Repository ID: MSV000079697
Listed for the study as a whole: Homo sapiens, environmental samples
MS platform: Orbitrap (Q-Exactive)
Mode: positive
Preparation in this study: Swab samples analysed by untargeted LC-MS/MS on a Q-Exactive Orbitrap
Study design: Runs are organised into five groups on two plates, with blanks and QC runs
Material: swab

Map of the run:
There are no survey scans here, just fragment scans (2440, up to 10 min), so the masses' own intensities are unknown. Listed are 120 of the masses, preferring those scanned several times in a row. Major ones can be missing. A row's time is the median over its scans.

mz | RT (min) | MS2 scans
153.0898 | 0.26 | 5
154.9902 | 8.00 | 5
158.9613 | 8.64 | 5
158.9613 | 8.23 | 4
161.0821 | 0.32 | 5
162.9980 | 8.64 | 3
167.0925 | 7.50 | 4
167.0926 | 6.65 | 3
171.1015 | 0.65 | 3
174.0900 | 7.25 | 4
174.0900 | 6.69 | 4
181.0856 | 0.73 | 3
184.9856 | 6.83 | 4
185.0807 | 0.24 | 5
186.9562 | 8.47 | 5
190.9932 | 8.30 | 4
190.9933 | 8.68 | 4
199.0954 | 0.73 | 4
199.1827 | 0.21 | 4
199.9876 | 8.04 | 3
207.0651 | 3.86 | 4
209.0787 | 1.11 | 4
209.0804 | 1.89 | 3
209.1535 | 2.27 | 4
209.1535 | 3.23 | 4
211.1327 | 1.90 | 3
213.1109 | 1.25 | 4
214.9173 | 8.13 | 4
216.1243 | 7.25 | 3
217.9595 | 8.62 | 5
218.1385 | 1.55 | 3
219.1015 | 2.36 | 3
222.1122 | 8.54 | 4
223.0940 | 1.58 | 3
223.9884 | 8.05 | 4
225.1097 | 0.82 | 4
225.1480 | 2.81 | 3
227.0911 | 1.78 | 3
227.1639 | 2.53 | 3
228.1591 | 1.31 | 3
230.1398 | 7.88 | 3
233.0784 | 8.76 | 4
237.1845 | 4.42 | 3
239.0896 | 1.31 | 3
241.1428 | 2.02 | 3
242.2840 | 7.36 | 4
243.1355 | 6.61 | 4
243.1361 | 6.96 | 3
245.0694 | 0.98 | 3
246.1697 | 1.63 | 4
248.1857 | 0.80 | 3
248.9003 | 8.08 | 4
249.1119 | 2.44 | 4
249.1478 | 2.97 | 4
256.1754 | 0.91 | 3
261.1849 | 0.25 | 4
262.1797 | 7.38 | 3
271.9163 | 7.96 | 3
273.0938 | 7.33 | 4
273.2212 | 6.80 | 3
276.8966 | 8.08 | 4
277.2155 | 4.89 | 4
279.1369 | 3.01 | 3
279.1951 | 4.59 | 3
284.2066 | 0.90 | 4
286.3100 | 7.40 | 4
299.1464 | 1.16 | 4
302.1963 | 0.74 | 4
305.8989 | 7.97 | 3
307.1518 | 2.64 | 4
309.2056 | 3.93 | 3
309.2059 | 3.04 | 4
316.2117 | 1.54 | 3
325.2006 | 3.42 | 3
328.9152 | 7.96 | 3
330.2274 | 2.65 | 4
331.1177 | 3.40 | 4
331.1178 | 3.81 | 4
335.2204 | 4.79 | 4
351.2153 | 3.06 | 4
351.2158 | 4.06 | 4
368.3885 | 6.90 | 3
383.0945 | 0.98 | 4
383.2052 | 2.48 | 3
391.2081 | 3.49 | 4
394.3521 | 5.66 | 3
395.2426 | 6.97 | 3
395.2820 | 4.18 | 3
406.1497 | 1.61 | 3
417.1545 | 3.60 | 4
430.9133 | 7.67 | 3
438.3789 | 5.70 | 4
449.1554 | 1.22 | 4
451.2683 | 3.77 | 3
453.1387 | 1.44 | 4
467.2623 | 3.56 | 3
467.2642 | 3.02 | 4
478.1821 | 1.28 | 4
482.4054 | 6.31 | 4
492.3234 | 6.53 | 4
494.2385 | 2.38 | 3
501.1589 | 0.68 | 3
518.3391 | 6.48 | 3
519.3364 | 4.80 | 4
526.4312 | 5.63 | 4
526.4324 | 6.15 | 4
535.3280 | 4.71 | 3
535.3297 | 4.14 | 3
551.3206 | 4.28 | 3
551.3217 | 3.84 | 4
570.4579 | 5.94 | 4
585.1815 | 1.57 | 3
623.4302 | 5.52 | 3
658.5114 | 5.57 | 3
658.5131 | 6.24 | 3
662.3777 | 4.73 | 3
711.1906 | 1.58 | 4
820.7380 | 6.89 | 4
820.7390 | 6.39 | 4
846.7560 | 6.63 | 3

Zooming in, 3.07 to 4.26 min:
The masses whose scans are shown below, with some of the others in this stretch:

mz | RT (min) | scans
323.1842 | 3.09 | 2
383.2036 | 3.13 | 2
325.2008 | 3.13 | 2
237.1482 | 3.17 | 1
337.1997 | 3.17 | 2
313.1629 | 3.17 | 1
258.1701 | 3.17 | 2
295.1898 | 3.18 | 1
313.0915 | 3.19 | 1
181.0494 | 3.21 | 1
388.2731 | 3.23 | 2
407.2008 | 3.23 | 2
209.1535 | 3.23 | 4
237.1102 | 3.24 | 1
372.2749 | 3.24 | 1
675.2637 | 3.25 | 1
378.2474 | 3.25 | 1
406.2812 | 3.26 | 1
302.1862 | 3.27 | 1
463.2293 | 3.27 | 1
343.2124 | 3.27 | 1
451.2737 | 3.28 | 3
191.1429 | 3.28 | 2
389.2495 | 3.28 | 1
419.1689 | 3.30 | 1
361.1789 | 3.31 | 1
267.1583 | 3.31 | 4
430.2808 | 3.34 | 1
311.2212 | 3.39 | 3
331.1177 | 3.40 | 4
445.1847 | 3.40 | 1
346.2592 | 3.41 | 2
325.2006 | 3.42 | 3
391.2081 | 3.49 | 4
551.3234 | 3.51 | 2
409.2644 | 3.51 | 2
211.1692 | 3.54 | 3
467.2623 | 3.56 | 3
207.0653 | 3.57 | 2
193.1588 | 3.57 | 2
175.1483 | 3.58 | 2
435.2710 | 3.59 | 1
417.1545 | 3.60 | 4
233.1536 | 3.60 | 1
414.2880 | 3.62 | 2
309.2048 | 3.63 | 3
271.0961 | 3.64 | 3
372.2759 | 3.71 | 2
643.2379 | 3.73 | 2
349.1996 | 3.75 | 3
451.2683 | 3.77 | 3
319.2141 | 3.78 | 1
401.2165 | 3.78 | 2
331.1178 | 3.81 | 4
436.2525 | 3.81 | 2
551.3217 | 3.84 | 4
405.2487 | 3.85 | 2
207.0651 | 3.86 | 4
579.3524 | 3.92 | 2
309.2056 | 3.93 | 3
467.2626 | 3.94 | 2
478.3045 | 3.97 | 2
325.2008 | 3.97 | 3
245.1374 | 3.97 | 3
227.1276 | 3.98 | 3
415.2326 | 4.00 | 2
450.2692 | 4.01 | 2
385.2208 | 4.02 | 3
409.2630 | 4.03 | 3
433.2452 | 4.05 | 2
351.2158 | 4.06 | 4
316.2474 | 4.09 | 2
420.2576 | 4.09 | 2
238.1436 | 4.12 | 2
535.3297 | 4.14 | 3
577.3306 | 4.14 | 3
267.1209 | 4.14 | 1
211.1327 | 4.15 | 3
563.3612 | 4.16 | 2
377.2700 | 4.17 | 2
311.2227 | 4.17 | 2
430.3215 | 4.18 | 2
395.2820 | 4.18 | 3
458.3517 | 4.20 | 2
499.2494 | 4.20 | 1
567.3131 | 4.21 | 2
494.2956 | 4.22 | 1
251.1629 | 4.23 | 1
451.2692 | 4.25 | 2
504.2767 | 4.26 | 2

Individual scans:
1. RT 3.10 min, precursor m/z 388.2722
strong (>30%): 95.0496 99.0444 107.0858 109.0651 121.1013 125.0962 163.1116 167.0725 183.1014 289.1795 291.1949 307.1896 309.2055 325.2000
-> By mass alone: 163.1116 C11H15O+, 109.0651 C7H9O+, 107.0858 C8H11+, 99.0444 C5H7O2+, 95.0496 C6H7O+. Formula: undetermined. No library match.

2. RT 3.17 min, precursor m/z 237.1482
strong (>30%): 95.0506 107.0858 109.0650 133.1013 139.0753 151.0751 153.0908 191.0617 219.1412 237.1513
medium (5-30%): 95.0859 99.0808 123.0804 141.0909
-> By mass alone: 141.0909 C8H13O2+, 109.0650 C7H9O+, 107.0858 C8H11+, 99.0808 C6H11O+, 95.0859 C7H11+. Formula: undetermined. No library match.

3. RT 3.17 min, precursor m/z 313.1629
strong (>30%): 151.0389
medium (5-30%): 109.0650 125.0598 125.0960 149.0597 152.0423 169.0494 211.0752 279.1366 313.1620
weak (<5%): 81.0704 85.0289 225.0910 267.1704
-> Ion formula probably C16H25O6+. A better scan would help confirm this. (p = 0.60).
Peak assignments:
- 81.0704: C6H9+
- 85.0289: C4H5O2+
- 109.0650: C7H9O+
- 125.0598: C7H9O2+ (loss of C9H16O4)
- 149.0597: C9H9O2+ (loss of C7H16O4)
- 151.0389: C8H7O3+ (loss of C8H18O3)
- 169.0494: C8H9O4+ (loss of C8H16O2)
- 211.0752: C14H11O2+
- 225.0910: C15H13O2+
- 313.1620: C16H25O6+ precursor

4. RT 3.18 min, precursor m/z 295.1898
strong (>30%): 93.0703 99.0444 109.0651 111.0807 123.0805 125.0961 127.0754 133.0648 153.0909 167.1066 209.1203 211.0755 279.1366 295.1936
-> By mass alone: 127.0754 C7H11O2+, 111.0807 C7H11O+, 109.0651 C7H9O+, 99.0444 C5H7O2+, 93.0703 C7H9+. Formula: undetermined. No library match.

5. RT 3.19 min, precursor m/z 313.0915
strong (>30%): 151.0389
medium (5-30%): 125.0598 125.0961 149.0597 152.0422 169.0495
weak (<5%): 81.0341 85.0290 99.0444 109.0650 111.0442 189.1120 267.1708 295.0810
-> The ion is C14H17O8+. (p = 0.98).
Peak assignments:
- 81.0341: C5H5O+
- 85.0290: C4H5O2+
- 109.0650: C7H9O+
- 111.0442: C6H7O2+
- 125.0598: C7H9O2+ (loss of C7H8O6)
- 149.0597: C9H9O2+ (loss of C5H8O6)
- 151.0389: C8H7O3+ (loss of C6H10O5)
- 169.0495: C8H9O4+ (loss of C6H8O4)

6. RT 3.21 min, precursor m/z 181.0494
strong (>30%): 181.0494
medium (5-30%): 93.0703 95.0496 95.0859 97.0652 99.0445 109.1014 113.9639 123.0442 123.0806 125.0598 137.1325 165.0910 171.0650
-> Likely Syringic acid, COc1cc(C(=O)O)cc(OC)c1O or a close isomer (C9H10O5, [M+H-H2O]+).

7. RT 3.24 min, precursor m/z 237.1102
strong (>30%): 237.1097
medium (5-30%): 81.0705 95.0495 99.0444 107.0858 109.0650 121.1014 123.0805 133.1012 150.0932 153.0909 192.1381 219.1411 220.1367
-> Likely formula C11H18O4 ([M+Na]+, ion C11H18NaO4+). Another ion of the same compound would help confirm this. (p = 0.85).
Peak assignments:
- 81.0705: C6H9+ (loss of C5H9NaO4)
- 95.0495: C6H7O+ (loss of C5H11NaO3)
- 99.0444: C5H7O2+ (loss of C6H11NaO2)
- 107.0858: C8H11+ (loss of C3H7NaO4)
- 109.0650: C7H9O+ (loss of C4H9NaO3)
- 237.1097: C11H18NaO4+ precursor

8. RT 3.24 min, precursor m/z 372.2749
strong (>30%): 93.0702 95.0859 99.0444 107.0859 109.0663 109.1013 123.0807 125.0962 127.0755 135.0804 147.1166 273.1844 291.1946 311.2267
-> Ion formula probably C20H38NO5+. A better scan would help confirm this. (p = 0.78).
Peak assignments:
- 93.0702: C7H9+
- 95.0859: C7H11+
- 99.0444: C5H7O2+
- 107.0859: C8H11+
- 109.1013: C8H13+
- 127.0755: C7H11O2+
- 147.1166: C11H15+
- 273.1844: C18H25O2+
- 291.1946: C18H27O3+

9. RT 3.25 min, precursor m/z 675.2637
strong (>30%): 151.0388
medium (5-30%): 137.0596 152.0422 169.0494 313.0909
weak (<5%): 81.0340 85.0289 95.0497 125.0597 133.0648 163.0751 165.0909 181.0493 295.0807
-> [M+H]+ of C34H42O14; a weak lead is COc1cc(CC(CO)C(CO)Cc2ccc(OC3OC(COC(=O)c4ccc(O)c(OC)c4)C(O)C(O)C3O)c(OC)c2)ccc1O or something close to it. (p = 0.52).
Candidates for C34H42O14 [M+H]+, with the chance of each:
- 0.41 COc1cc(CC(CO)C(CO)Cc2ccc(OC3OC(COC(=O)c4ccc(O)c(OC)c4)C(O)C(O)C3O)c(OC)c2)ccc1O
- 0.59 something else
Peak assignments:
- 137.0596: C8H9O2+
- 151.0388: C8H7O3+
- 163.0751: C10H11O2+
- 169.0494: C8H9O4+
- 181.0493: C9H9O4+
- 313.0909: C14H17O8+

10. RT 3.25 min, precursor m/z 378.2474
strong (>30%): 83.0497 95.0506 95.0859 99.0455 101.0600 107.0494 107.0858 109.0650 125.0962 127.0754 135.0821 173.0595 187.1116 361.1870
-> Ion formula probably C18H36NO7+. Another ion of the same compound would help confirm this. (p = 0.87).
Peak assignments:
- 83.0497: C5H7O+
- 95.0859: C7H11+
- 101.0600: C5H9O2+
- 107.0494: C7H7O+
- 107.0858: C8H11+
- 109.0650: C7H9O+
- 127.0754: C7H11O2+
- 173.0595: C11H9O2+
- 187.1116: C13H15O+

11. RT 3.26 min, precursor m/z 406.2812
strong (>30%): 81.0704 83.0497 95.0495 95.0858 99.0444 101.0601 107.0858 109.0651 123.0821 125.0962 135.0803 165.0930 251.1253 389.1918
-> By mass alone: 109.0651 C7H9O+, 107.0858 C8H11+, 101.0601 C5H9O2+, 99.0444 C5H7O2+, 95.0858 C7H11+, 95.0495 C6H7O+, 83.0497 C5H7O+, 81.0704 C6H9+. Formula: undetermined. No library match.

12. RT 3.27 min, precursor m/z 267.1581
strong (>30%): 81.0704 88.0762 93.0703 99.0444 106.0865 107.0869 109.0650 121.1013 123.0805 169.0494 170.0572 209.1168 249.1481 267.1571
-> Precursor loses H2O to 249.1481. By mass alone: 109.0650 C7H9O+, 106.0865 C4H12NO2+, 99.0444 C5H7O2+, 93.0703 C7H9+, 88.0762 C4H10NO+, 81.0704 C6H9+. Formula: undetermined. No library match.

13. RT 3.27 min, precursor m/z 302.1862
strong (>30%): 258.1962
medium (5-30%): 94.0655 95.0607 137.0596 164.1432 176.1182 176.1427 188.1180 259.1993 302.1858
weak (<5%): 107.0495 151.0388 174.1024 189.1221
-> Formula C17H23N3O2 ([M+H]+), rings plus double bonds: 8. No structure assigned.
Peak assignments:
- 94.0655: C6H8N+
- 95.0607: C5H7N2+
- 137.0596: C8H9O2+ (loss of C9H15N3)
- 164.1432: C11H18N+ (loss of C6H6N2O2)
- 176.1182: C10H14N3+ (loss of C7H10O2)
- 176.1427: C12H18N+ (loss of C5H6N2O2)
- 188.1180: C11H14N3+ (loss of C6H10O2)
- 258.1962: C16H24N3+ (loss of CO2)
- 302.1858: C17H24N3O2+ precursor

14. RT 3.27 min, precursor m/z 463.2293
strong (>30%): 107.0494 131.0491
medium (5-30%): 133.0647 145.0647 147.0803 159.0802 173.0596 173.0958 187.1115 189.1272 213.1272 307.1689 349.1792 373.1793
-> [M+H]+ of C25H34O8; a weak lead is OCC1OC(OC(CCCCc2ccc(O)cc2)CCc2ccc(O)cc2)C(O)C(O)C1O or something close to it. (p = 0.69).
Peak assignments:
- 107.0494: C7H7O+
- 131.0491: C9H7O+
- 133.0647: C9H9O+
- 145.0647: C10H9O+
- 147.0803: C10H11O+
- 159.0802: C11H11O+
- 173.0596: C11H9O2+
- 173.0958: C12H13O+
- 187.1115: C13H15O+
- 189.1272: C13H17O+
- 213.1272: C15H17O+
- 349.1792: C23H25O3+
- 373.1793: C25H25O3+

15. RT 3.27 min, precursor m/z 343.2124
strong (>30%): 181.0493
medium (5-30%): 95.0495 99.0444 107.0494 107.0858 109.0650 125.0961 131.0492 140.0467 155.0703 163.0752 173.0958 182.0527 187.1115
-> Ion formula probably C18H31O6+. A better scan would help confirm this. (p = 0.78).
Peak assignments:
- 95.0495: C6H7O+
- 99.0444: C5H7O2+
- 107.0494: C7H7O+
- 107.0858: C8H11+
- 109.0650: C7H9O+
- 131.0492: C9H7O+
- 155.0703: C8H11O3+ (loss of C10H20O3)
- 163.0752: C10H11O2+
- 173.0958: C12H13O+
- 181.0493: C9H9O4+
- 187.1115: C13H15O+

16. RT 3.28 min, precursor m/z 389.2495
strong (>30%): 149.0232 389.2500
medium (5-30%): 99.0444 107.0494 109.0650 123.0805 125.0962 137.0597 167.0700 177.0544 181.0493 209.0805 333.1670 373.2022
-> By mass alone: 109.0650 C7H9O+, 107.0494 C7H7O+, 99.0444 C5H7O2+. Formula: undetermined. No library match.

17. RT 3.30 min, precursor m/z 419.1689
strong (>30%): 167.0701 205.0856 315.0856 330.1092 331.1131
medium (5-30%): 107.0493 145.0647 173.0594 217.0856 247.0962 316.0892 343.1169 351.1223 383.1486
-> Likely syringaresinol, COc1cc(C2OCC3C(c4cc(OC)c(O)c(OC)c4)OCC23)cc(OC)c1O or a close isomer (C22H26O8, [M+H]+). (p = 0.79).
Candidates for C22H26O8 [M+H]+, with the chance of each:
- 0.33 syringaresinol, COc1cc(C2OCC3C(c4cc(OC)c(O)c(OC)c4)OCC23)cc(OC)c1O
- 0.67 something else
Peak assignments:
- 107.0493: C7H7O+
- 145.0647: C10H9O+
- 167.0701: C9H11O3+
- 173.0594: C11H9O2+
- 205.0856: C12H13O3+
- 217.0856: C13H13O3+
- 247.0962: C14H15O4+ (loss of C8H12O4)
- 315.0856: C17H15O6+ (loss of C5H12O2)
- 330.1092: C18H18O6+•
- 343.1169: C19H19O6+ (loss of C3H8O2)
- 351.1223: C21H19O5+
- 383.1486: C22H23O6+ (loss of 2 H2O)

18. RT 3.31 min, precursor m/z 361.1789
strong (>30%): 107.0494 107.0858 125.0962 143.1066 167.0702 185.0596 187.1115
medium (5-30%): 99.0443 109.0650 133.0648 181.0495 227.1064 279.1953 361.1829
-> Ion formula probably C24H25O3+. Another ion of the same compound would help confirm this. (p = 0.61).
Peak assignments:
- 99.0443: C5H7O2+
- 107.0494: C7H7O+
- 107.0858: C8H11+
- 109.0650: C7H9O+
- 133.0648: C9H9O+
- 143.1066: C8H15O2+
- 167.0702: C9H11O3+ (loss of C15H14)
- 185.0596: C12H9O2+ (loss of C12H16O)
- 187.1115: C13H15O+ (loss of C11H10O2)
- 227.1064: C15H15O2+ (loss of C9H10O)
- 361.1829: C24H25O3+ precursor

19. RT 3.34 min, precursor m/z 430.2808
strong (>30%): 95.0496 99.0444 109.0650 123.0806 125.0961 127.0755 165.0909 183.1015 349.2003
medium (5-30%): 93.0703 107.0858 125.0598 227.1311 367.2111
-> Ion formula probably C22H40NO7+. A better scan would help confirm this. (p = 0.77).
Peak assignments:
- 93.0703: C7H9+
- 95.0496: C6H7O+
- 99.0444: C5H7O2+
- 107.0858: C8H11+
- 109.0650: C7H9O+
- 125.0598: C7H9O2+
- 127.0755: C7H11O2+
- 165.0909: C10H13O2+
- 183.1015: C10H15O3+
- 227.1311: C15H17NO+•
- 349.2003: C20H29O5+
- 367.2111: C20H31O6+

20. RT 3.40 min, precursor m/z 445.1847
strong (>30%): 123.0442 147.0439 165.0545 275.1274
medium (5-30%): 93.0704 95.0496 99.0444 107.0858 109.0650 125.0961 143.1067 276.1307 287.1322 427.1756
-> Level 4: C24H29O8+.
Peak assignments:
- 93.0704: C7H9+
- 95.0496: C6H7O+
- 99.0444: C5H7O2+
- 107.0858: C8H11+
- 109.0650: C7H9O+
- 123.0442: C7H7O2+
- 143.1067: C8H15O2+
- 147.0439: C9H7O2+
- 165.0545: C9H9O3+
- 275.1274: C16H19O4+ (loss of C8H10O4)
- 427.1756: C24H27O7+ (loss of H2O)

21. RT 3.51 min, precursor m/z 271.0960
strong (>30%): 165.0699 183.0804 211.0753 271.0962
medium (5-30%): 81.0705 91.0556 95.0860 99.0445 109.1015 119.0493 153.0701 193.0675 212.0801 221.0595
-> Likely formula C16H14O4 ([M+H]+, ion C16H15O4+). (p = 0.91).
Candidates for C16H14O4 [M+H]+, with the chance of each:
- 0.12 COc1cc(C=Cc2ccc(O)c(C=O)c2)ccc1O
- 0.05 COc1cc(C=Cc2ccc(O)cc2)cc(C=O)c1O (in silico)
- 0.83 something else
Peak assignments:
- 81.0705: C6H9+ (loss of C10H6O4)
- 99.0445: C5H7O2+ (loss of C11H8O2)
- 119.0493: C8H7O+ (loss of C8H8O3)
- 153.0701: C12H9+ (loss of C4H6O4)
- 165.0699: C13H9+ (loss of C3H6O4)
- 183.0804: C13H11O+ (loss of C3H4O3)
- 211.0753: C14H11O2+ (loss of C2H4O2)
- 221.0595: C15H9O2+
- 271.0962: C16H15O4+ precursor

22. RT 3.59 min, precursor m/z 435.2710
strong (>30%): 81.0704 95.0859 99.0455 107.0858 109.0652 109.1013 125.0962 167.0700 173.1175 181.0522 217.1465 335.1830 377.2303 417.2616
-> Precursor loses H2O to 417.2616. By mass alone: 173.1175 C9H17O3+, 109.1013 C8H13+, 109.0652 C7H9O+, 107.0858 C8H11+, 95.0859 C7H11+, 81.0704 C6H9+. Formula: undetermined. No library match.

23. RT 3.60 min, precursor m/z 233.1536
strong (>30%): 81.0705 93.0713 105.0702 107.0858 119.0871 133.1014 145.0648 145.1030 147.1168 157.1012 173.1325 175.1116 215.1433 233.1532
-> The ion is C15H21O2+. (p = 1.00).
Peak assignments:
- 81.0705: C6H9+ (loss of C9H12O2)
- 105.0702: C8H9+ (loss of C7H12O2)
- 107.0858: C8H11+ (loss of C7H10O2)
- 145.0648: C10H9O+ (loss of C5H12O)
- 147.1168: C11H15+ (loss of C4H6O2)
- 157.1012: C12H13+ (loss of C3H8O2)
- 173.1325: C13H17+ (loss of C2H4O2)
- 175.1116: C12H15O+ (loss of C3H6O)
- 215.1433: C15H19O+ (loss of H2O)
- 233.1532: C15H21O2+ precursor

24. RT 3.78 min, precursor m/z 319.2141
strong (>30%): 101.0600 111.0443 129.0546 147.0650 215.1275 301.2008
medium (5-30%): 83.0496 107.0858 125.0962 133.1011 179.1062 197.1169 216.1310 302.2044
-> By mass alone: 111.0443 C6H7O2+, 107.0858 C8H11+, 101.0600 C5H9O2+, 83.0496 C5H7O+. Formula: undetermined. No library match.

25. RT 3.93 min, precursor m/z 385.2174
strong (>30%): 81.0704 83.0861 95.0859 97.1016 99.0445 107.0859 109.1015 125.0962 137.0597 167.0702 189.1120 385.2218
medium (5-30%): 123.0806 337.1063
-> By mass alone: 109.1015 C8H13+, 107.0859 C8H11+, 99.0445 C5H7O2+, 97.1016 C7H13+, 95.0859 C7H11+, 83.0861 C6H11+, 81.0704 C6H9+. Formula candidates: C15H33N2O9+, score 0.11. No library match.

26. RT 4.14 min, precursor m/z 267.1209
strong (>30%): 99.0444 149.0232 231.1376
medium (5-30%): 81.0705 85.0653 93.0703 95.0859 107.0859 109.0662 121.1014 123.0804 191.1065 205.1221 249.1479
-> Ion formula probably C12H20NaO5+. Another ion of the same compound would help confirm this. (p = 0.50).
Peak assignments:
- 81.0705: C6H9+ (loss of C6H11NaO5)
- 85.0653: C5H9O+ (loss of C7H11NaO4)
- 93.0703: C7H9+ (loss of C5H11NaO5)
- 95.0859: C7H11+ (loss of C5H9NaO5)
- 99.0444: C5H7O2+ (loss of C7H13NaO3)
- 107.0859: C8H11+ (loss of C4H9NaO5)
- 191.1065: C12H15O2+

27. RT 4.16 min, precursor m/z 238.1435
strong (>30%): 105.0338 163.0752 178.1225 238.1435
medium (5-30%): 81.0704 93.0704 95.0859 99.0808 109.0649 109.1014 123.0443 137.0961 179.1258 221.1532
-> The ion is C13H20NO3+. (p = 1.00).
Peak assignments:
- 81.0704: C6H9+ (loss of C7H11NO3)
- 93.0704: C7H9+ (loss of C6H11NO3)
- 95.0859: C7H11+ (loss of C6H9NO3)
- 99.0808: C6H11O+ (loss of C7H9NO2)
- 105.0338: C7H5O+ (loss of C6H15NO2)
- 109.0649: C7H9O+ (loss of C6H11NO2)
- 109.1014: C8H13+ (loss of C5H7NO3)
- 123.0443: C7H7O2+ (loss of C6H13NO)
- 137.0961: C9H13O+ (loss of C4H7NO2)
- 163.0752: C10H11O2+ (loss of C3H9NO)
- 178.1225: C11H16NO+ (loss of C2H4O2)
- 238.1435: C13H20NO3+ precursor

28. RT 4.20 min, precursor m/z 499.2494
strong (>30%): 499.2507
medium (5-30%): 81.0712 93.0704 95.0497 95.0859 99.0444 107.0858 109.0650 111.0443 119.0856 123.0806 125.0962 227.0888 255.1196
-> Likely formula C23H40O10 ([M+Na]+, ion C23H40NaO10+). Another ion of the same compound would help confirm this. (p = 0.80).
Peak assignments:
- 93.0704: C7H9+
- 95.0497: C6H7O+
- 95.0859: C7H11+
- 99.0444: C5H7O2+
- 107.0858: C8H11+
- 109.0650: C7H9O+
- 111.0443: C6H7O2+
- 119.0856: C9H11+
- 227.0888: C9H16NaO5+
- 255.1196: C11H20NaO5+
- 499.2507: C23H40NaO10+ precursor

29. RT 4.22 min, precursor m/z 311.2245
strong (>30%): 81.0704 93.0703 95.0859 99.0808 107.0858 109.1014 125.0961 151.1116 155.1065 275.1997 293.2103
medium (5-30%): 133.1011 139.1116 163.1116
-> By mass alone: 109.1014 C8H13+, 107.0858 C8H11+, 99.0808 C6H11O+, 95.0859 C7H11+, 93.0703 C7H9+, 81.0704 C6H9+. Formula: undetermined. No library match.

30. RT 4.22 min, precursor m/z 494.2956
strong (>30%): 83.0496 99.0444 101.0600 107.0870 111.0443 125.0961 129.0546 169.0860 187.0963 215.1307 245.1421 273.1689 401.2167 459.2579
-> Elutes with scan 28, and the two masses fit one molecule, C23H40O10, as [M+Na]+ there and [M+NH4]+ here. So this ion is probably C23H44NO10+.
Peak assignments:
- 83.0496: C5H7O+
- 99.0444: C5H7O2+
- 101.0600: C5H9O2+
- 111.0443: C6H7O2+
- 129.0546: C6H9O3+
- 169.0860: C9H13O3+
- 187.0963: C9H15O4+
- 215.1307: C14H17NO+•
- 245.1421: C15H19NO2+•
- 273.1689: C14H25O5+
- 401.2167: C20H33O8+
- 459.2579: C23H39O9+ (loss of H2O + NH3)

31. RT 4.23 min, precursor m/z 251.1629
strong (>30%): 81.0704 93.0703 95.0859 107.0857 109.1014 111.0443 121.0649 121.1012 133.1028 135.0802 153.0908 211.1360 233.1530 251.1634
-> Likely formula C15H22O3 ([M+H]+, ion C15H23O3+). (p = 0.75).
Peak assignments:
- 81.0704: C6H9+ (loss of C9H14O3)
- 93.0703: C7H9+ (loss of C8H14O3)
- 95.0859: C7H11+ (loss of C8H12O3)
- 107.0857: C8H11+ (loss of C7H12O3)
- 109.1014: C8H13+ (loss of C7H10O3)
- 111.0443: C6H7O2+ (loss of C9H16O)
- 121.0649: C8H9O+ (loss of C7H14O2)
- 233.1530: C15H21O2+ (loss of H2O)
- 251.1634: C15H23O3+ precursor

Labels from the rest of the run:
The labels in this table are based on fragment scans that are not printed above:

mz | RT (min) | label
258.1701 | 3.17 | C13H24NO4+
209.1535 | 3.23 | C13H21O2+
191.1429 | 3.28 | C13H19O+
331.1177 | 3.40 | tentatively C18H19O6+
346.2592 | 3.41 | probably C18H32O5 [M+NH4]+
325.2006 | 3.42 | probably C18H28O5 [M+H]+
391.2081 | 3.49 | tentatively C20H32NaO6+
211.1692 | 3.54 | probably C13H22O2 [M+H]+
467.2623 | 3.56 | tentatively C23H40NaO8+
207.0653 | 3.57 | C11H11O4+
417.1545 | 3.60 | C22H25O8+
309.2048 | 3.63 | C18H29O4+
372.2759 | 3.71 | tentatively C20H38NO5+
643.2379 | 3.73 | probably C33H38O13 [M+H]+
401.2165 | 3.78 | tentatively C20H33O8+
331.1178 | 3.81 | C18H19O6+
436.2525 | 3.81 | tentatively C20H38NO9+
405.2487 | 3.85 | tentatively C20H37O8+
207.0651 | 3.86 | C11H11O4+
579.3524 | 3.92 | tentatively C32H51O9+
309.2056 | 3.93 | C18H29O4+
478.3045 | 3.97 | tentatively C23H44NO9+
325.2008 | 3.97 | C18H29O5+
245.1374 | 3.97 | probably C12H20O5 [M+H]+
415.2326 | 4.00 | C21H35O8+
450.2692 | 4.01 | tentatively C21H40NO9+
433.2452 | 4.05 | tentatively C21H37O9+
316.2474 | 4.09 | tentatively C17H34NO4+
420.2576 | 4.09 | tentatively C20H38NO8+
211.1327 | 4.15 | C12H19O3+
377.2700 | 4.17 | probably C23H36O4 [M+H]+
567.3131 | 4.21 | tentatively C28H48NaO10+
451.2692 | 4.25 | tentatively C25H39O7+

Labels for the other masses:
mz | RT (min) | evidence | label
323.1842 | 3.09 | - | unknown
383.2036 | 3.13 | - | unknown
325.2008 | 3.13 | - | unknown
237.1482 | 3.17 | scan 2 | unknown
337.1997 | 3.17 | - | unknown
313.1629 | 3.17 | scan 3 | tentatively C16H25O6+
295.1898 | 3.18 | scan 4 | unknown
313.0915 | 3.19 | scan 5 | C14H17O8+
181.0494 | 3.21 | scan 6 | likely Syringic acid or an isomer, C9H10O5 [M+H-H2O]+
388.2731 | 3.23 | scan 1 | unknown
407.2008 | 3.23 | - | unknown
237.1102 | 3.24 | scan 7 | probably C11H18O4 [M+Na]+
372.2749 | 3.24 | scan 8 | tentatively C20H38NO5+
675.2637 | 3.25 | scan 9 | tentatively COc1cc(CC(CO)C(CO)Cc2ccc(OC3OC(COC(=O)c4ccc(O)c(OC)c4)C(O)C(O)C3O)c(OC)c2)ccc1O or an isomer, C34H42O14 [M+H]+
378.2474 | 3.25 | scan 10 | tentatively C18H36NO7+
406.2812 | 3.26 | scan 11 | unknown
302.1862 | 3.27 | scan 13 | probably C17H23N3O2 [M+H]+
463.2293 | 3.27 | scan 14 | tentatively OCC1OC(OC(CCCCc2ccc(O)cc2)CCc2ccc(O)cc2)C(O)C(O)C1O or an isomer, C25H34O8 [M+H]+
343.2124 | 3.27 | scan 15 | tentatively C18H31O6+
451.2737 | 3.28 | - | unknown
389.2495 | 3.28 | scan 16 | unknown
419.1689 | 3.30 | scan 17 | likely syringaresinol or an isomer, C22H26O8 [M+H]+
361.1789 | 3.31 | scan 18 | tentatively C24H25O3+
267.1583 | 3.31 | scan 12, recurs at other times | unknown (perhaps background, or a peak's tail)
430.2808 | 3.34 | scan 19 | tentatively C22H40NO7+
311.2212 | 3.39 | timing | probably [M+H-H2O]+ of the molecule that gives 346.2592 (C18H32O5)
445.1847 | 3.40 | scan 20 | C24H29O8+
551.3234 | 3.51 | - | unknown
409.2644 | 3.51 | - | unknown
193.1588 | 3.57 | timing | probably [M+H-H2O]+ of the molecule that gives 211.1692 (C13H22O2)
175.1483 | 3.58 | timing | probably [M+H-2H2O]+ of the molecule that gives 211.1692 (C13H22O2)
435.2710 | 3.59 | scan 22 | unknown
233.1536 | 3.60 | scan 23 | C15H21O2+
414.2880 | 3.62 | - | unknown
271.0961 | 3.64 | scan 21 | probably C16H14O4 [M+H]+
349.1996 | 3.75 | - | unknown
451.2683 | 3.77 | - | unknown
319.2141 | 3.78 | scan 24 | unknown
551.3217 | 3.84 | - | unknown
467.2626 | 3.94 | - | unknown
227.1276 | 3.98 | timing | probably [M+H-H2O]+ of the molecule that gives 245.1374 (C12H20O5)
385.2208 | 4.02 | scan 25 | unknown
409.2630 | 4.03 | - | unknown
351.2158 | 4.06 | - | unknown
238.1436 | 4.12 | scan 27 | C13H20NO3+
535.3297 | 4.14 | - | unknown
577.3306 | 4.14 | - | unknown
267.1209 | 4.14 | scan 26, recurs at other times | tentatively C12H20NaO5+ (perhaps background, or a peak's tail)
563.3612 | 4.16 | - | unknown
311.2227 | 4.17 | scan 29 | unknown
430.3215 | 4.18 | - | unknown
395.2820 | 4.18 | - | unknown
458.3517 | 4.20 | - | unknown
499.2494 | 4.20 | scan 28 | probably C23H40O10 [M+Na]+
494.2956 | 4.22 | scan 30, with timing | probably [M+NH4]+ of the molecule that gives 499.2494 (C23H40O10)
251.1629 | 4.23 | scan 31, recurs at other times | probably C15H22O3 [M+H]+ (perhaps background, or a peak's tail)
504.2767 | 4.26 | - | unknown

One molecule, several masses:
- At 3.41 min, 2 masses probably come from one molecule, C18H32O5: 346.2592 [M+NH4]+ and 311.2212 [M+H-H2O]+.
- At 3.54 min, 3 masses probably come from one molecule, C13H22O2: 211.1692 [M+H]+, 193.1588 [M+H-H2O]+ and 175.1483 [M+H-2H2O]+.
- At 3.97 min, 2 masses probably come from one molecule, C12H20O5: 245.1374 [M+H]+ and 227.1276 [M+H-H2O]+.
- At 4.20 min, 2 masses probably come from one molecule, C23H40O10: 499.2494 [M+Na]+ and 494.2956 [M+NH4]+.